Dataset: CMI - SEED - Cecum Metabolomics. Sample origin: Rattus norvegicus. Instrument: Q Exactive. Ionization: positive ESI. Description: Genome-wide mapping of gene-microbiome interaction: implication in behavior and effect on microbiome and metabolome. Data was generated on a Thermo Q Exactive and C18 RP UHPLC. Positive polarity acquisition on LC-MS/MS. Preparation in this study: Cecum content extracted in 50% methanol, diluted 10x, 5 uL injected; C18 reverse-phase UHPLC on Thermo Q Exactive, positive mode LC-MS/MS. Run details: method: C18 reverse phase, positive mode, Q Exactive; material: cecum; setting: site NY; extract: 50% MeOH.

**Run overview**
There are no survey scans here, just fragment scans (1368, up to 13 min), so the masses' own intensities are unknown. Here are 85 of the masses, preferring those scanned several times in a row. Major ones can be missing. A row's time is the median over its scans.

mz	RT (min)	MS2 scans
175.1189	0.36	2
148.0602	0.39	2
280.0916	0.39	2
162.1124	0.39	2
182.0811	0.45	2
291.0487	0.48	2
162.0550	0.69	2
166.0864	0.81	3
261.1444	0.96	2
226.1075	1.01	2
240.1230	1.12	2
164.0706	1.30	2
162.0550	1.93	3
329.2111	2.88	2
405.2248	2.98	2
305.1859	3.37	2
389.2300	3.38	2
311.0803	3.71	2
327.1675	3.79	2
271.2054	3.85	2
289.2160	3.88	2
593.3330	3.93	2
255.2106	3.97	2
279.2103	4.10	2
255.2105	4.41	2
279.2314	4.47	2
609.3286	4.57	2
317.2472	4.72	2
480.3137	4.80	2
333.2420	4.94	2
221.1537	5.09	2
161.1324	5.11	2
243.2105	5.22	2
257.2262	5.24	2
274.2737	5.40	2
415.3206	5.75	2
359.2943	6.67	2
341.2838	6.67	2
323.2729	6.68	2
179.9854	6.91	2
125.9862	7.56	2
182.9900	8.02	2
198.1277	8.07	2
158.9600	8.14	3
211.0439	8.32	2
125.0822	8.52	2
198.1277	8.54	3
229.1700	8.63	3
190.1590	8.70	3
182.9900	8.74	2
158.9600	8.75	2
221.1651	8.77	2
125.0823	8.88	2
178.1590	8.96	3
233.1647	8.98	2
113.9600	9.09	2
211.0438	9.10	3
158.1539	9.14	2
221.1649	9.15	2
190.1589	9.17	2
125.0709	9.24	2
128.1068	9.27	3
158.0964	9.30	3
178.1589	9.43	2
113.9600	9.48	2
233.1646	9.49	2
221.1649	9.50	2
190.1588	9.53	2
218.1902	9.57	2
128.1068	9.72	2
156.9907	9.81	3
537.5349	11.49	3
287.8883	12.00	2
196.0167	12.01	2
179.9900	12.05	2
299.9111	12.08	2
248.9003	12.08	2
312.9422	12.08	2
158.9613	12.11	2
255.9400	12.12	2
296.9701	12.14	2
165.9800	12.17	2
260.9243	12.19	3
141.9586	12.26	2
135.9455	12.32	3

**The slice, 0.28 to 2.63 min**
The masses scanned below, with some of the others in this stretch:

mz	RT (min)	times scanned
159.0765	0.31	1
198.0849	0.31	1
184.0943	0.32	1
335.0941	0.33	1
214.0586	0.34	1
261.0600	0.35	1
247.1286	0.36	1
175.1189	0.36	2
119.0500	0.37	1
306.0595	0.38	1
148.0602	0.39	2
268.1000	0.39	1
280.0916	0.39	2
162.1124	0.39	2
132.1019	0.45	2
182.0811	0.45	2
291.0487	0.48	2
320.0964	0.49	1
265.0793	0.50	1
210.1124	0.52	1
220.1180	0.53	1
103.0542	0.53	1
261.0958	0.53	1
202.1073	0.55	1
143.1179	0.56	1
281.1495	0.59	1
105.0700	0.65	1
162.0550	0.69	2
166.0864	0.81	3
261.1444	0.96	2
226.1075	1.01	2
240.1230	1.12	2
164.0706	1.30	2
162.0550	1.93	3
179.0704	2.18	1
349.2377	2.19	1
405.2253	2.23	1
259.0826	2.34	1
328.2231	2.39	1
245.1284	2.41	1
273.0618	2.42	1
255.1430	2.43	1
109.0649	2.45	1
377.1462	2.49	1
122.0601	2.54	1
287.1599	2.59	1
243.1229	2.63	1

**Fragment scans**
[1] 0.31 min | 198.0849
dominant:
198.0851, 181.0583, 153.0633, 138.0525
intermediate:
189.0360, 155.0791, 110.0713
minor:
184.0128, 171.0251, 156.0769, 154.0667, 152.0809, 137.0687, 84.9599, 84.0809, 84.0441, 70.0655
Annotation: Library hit: Citrulline; C6H13N3O3; [M+Na]+; NC(=O)NCCCC(N)C(=O)O.

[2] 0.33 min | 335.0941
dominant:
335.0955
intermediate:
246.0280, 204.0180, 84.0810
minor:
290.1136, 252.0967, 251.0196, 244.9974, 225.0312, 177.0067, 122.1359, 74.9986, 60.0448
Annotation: Small ions: 84.0810 C5H10N+, 60.0448 C2H6NO+. Commonly read as 84.0810 (lysine or pipecolate immonium), though other structures fit. No formula scored well. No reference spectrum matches.

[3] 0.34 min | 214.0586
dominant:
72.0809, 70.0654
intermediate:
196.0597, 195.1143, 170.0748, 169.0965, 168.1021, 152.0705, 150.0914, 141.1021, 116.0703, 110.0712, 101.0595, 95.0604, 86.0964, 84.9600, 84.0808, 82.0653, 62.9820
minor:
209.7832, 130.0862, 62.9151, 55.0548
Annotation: Comes out with scan 1, and the two masses fit one molecule, C6H13N3O3, as [M+Na]+ there and [M+K]+ here. The ion is then C6H13KN3O3+.
Structure candidates for C6H13N3O3 [M+K]+, most likely first: Citrulline, NC(=O)NCCCC(N)C(=O)O, p=0.14; not listed, p=0.86

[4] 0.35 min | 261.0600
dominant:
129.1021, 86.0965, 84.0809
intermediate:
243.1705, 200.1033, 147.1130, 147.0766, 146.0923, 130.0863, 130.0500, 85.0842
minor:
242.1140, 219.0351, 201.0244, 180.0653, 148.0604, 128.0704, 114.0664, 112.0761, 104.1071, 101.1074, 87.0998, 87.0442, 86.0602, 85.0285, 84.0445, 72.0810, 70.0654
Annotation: Small ions: 130.0500 C5H8NO3+, 84.0445 C4H6NO+, 70.0654 C4H8N+. No formula scored well. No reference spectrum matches.

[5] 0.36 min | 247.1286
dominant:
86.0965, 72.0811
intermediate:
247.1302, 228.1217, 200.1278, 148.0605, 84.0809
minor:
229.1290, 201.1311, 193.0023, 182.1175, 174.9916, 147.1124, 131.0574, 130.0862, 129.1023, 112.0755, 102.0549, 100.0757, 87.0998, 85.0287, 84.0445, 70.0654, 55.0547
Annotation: Fragments: 86.0965 C5H12N+, 72.0811 C4H10N+. [M+H]+ of C10H18N2O5; a weak lead is aspartylleucine, CC(C)CC(NC(=O)C(N)CC(=O)O)C(=O)O or something close to it. (p = 0.57) Likely class: Carboxylic acids and derivatives.

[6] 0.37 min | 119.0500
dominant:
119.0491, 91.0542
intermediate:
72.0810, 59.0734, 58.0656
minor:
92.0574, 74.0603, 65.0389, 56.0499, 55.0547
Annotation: Mass differences fit CO to 91.0542. Small ions: 91.0542 C7H7+, 72.0810 C4H10N+, 65.0389 C5H5+, 58.0656 C3H8N+. Commonly read as 91.0542 (benzyl or tropylium), though other structures fit. No formula scored well. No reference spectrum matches.

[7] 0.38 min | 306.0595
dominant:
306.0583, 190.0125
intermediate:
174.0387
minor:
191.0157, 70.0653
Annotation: Best ion formula, uncertain: C10H13KN5O4+. This ion alone may not settle the call. (p = 0.51)

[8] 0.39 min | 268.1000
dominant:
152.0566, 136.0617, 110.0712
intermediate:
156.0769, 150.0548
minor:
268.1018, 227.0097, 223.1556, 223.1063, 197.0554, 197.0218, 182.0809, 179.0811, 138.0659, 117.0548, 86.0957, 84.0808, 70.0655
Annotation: Small ions: 156.0769 C6H10N3O2+, 110.0712 C5H8N3+. Commonly read as 110.0712 (histidine immonium), though other structures fit. No formula scored well. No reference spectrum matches.

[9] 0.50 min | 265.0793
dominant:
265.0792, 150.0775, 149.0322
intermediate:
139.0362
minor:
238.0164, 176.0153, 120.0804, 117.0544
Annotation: Fragment formulas: 149.0322 C5H6N2NaO2+, 139.0362 C5H8NaO3+. [M+Na]+ of C10H14N2O5, probably Thymidine, Cc1cn(C2CC(O)C(CO)O2)c(=O)[nH]c1=O. (p = 0.80). Likely class: Pyrimidine nucleosides.
Structure candidates for C10H14N2O5 [M+Na]+, most likely first: Thymidine, Cc1cn(C2CC(O)C(CO)O2)c(=O)[nH]c1=O, p=0.80; not listed, p=0.20

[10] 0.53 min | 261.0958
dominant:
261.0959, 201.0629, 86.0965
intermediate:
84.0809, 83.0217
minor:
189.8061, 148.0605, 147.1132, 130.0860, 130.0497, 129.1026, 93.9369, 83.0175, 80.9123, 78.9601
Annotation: Small ions: 130.0860 C6H12NO2+, 130.0497 C5H8NO3+, 129.1026 C6H13N2O+, 86.0965 C5H12N+, 84.0809 C5H10N+. Commonly read as 86.0965 (leucine or isoleucine immonium), 84.0809 (lysine or pipecolate immonium), though other structures fit. Candidate ion formulas, none certain: C10H14N4NaO3+, score 0.11. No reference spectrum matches.

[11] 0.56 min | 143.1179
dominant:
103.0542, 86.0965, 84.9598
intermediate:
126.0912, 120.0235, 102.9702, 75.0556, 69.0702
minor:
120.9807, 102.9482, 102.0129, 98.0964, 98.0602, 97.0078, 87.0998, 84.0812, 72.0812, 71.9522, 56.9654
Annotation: Mass differences fit C5H8 to 75.0556. Likely formula C7H14N2O ([M+H]+, ion C7H15N2O+). Much of the strong signal is not assigned to this ion.

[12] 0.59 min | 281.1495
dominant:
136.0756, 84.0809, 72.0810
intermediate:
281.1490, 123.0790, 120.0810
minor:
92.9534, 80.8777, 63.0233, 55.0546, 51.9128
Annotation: [M+H]+ of C14H20N2O4; probably Val-Tyr, CC(C)C(N)C(=O)NC(Cc1ccc(O)cc1)C(=O)O or a near isomer. (p = 0.73). Likely class: Carboxylic acids and derivatives.
Structure candidates for C14H20N2O4 [M+H]+, most likely first: Val-Tyr, CC(C)C(N)C(=O)NC(Cc1ccc(O)cc1)C(=O)O, p=0.13; not listed, p=0.87

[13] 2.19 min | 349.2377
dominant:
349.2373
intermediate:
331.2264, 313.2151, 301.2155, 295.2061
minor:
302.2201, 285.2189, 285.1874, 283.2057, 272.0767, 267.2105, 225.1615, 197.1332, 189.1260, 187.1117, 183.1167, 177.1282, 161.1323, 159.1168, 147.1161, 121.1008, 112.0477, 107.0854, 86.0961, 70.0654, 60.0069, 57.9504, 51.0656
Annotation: Mass differences fit H2O to 331.2264, 3 H2O to 295.2061. Small ions: 161.1323 C12H17+, 121.1008 C9H13+, 107.0854 C8H11+, 86.0961 C5H12N+, 70.0654 C4H8N+. Commonly read as 86.0961 (leucine or isoleucine immonium), 70.0654 (proline immonium), though other structures fit. No formula scored well. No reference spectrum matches.

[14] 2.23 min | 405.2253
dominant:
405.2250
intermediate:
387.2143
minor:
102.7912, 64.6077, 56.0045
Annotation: Mass differences fit H2O to 387.2143. Best ion formula, uncertain: C21H34NaO6+. A better scan would help confirm this. (p = 0.84).
Structure candidates for C21H34O6 [M+Na]+, most likely first: Stemphyloxin I, CCC(CO)C1C(C)(O)C(=O)C2CC(C)(O)CC(C)C2C1(C)C(=O)C=CO, p=0.26; Bicycloalternarene B, CC(=CCCC(C)(O)C1CC2=C(CCC(O)C2=O)O1)CCC(O)C(C)(C)O, p=0.04; Bicycloalternarene A, CC(C)=CCCC(C)(O)C(O)CCC(C)(O)C1CC2=C(CCC(O)C2=O)O1, p=0.03; not listed, p=0.67

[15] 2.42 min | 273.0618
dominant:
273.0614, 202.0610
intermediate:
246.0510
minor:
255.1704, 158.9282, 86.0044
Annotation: Mass differences fit HCN to 246.0510. Fragments: 246.0510 C11H8N3O4+, 202.0610 C10H8N3O2+. Best ion formula, uncertain: C12H9N4O4+. (p = 0.69).
Structure candidates for C12H8N4O4 [M+H]+, most likely first: 5-methyl-[1,3]benzodioxolo[5,6-g]pteridine-7,9-dione, Cn1c2nc(=O)[nH]c(=O)c-2nc2cc3c(cc21)OCO3, p=0.18; 7-methyl-2,4-dioxo-1H-benzo[g]pteridine-8-carboxylic acid, Cc1cc2nc3c(=O)[nH]c(=O)[nH]c3nc2cc1C(=O)O, p=0.05; 8-methyl-2,4-dioxo-1H-benzo[g]pteridine-7-carboxylic acid, Cc1cc2nc3[nH]c(=O)[nH]c(=O)c3nc2cc1C(=O)O, p=0.04; not listed, p=0.73

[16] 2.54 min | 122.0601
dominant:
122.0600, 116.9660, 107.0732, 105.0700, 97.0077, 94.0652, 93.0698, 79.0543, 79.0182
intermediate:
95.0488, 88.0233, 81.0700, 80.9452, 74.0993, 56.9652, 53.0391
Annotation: Mass differences fit HCN to 95.0488, CO to 94.0652, HNCO to 79.0543. Ion formula C7H8NO+; adduct and structure open.

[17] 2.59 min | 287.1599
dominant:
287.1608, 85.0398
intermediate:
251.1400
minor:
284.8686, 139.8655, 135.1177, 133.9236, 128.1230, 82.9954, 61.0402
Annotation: Mass differences fit 2 H2O to 251.1400. Best ion formula, uncertain: C13H23N2O5+. A better scan would help confirm this. (p = 0.71)

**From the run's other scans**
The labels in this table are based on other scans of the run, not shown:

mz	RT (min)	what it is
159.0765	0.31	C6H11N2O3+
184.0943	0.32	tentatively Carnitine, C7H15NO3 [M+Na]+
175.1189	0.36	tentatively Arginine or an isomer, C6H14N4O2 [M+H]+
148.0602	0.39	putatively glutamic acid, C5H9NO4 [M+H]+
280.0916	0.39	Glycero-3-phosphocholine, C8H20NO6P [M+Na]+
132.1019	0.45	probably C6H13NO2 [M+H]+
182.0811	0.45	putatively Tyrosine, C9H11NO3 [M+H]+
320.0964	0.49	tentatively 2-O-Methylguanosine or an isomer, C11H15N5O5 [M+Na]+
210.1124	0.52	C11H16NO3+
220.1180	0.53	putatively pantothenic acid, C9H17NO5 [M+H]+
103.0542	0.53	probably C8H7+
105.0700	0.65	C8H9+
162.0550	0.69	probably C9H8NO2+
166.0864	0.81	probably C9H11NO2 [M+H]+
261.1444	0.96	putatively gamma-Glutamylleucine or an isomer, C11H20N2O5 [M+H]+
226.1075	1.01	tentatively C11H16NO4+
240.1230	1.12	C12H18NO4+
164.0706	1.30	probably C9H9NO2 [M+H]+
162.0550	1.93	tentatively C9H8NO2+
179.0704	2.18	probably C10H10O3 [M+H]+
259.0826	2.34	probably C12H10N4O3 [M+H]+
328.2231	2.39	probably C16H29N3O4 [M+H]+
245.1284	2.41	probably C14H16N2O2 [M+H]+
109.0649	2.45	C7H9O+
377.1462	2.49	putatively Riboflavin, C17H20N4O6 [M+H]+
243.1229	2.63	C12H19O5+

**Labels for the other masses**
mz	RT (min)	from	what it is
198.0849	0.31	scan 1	putatively Citrulline, C6H13N3O3 [M+Na]+
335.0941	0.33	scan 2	unlabelled
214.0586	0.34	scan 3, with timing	probably [M+K]+ of the molecule that gives 198.0849 (putatively Citrulline)
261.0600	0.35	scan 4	unlabelled
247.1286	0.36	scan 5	tentatively aspartylleucine or an isomer, C10H18N2O5 [M+H]+
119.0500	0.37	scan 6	unlabelled
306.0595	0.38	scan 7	tentatively C10H13KN5O4+
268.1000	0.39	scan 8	unlabelled
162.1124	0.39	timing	probably [M+H]+ of the molecule that gives 184.0943 (tentatively Carnitine)
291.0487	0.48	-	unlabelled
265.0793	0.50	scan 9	likely Thymidine, C10H14N2O5 [M+Na]+
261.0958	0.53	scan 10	unlabelled
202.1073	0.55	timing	probably [M+H-H2O]+ of the molecule that gives 220.1180 (putatively pantothenic acid)
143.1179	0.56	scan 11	probably C7H14N2O [M+H]+ (the spectrum may be mixed)
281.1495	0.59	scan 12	likely Val-Tyr or an isomer, C14H20N2O4 [M+H]+
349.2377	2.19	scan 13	unlabelled
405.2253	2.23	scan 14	tentatively C21H34NaO6+
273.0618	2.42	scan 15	tentatively C12H9N4O4+
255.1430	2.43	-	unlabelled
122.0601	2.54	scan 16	probably C7H8NO+
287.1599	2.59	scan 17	tentatively C13H23N2O5+

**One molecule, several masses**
- At 0.31 min, 2 masses probably come from one molecule, putatively Citrulline (C6H13N3O3): 198.0849 [M+Na]+ and 214.0586 [M+K]+.
- At 0.32 min, 2 masses probably come from one molecule, tentatively Carnitine (C7H15NO3): 184.0943 [M+Na]+ and 162.1124 [M+H]+.
- At 0.53 min, 2 masses probably come from one molecule, putatively pantothenic acid (C9H17NO5): 220.1180 [M+H]+ and 202.1073 [M+H-H2O]+.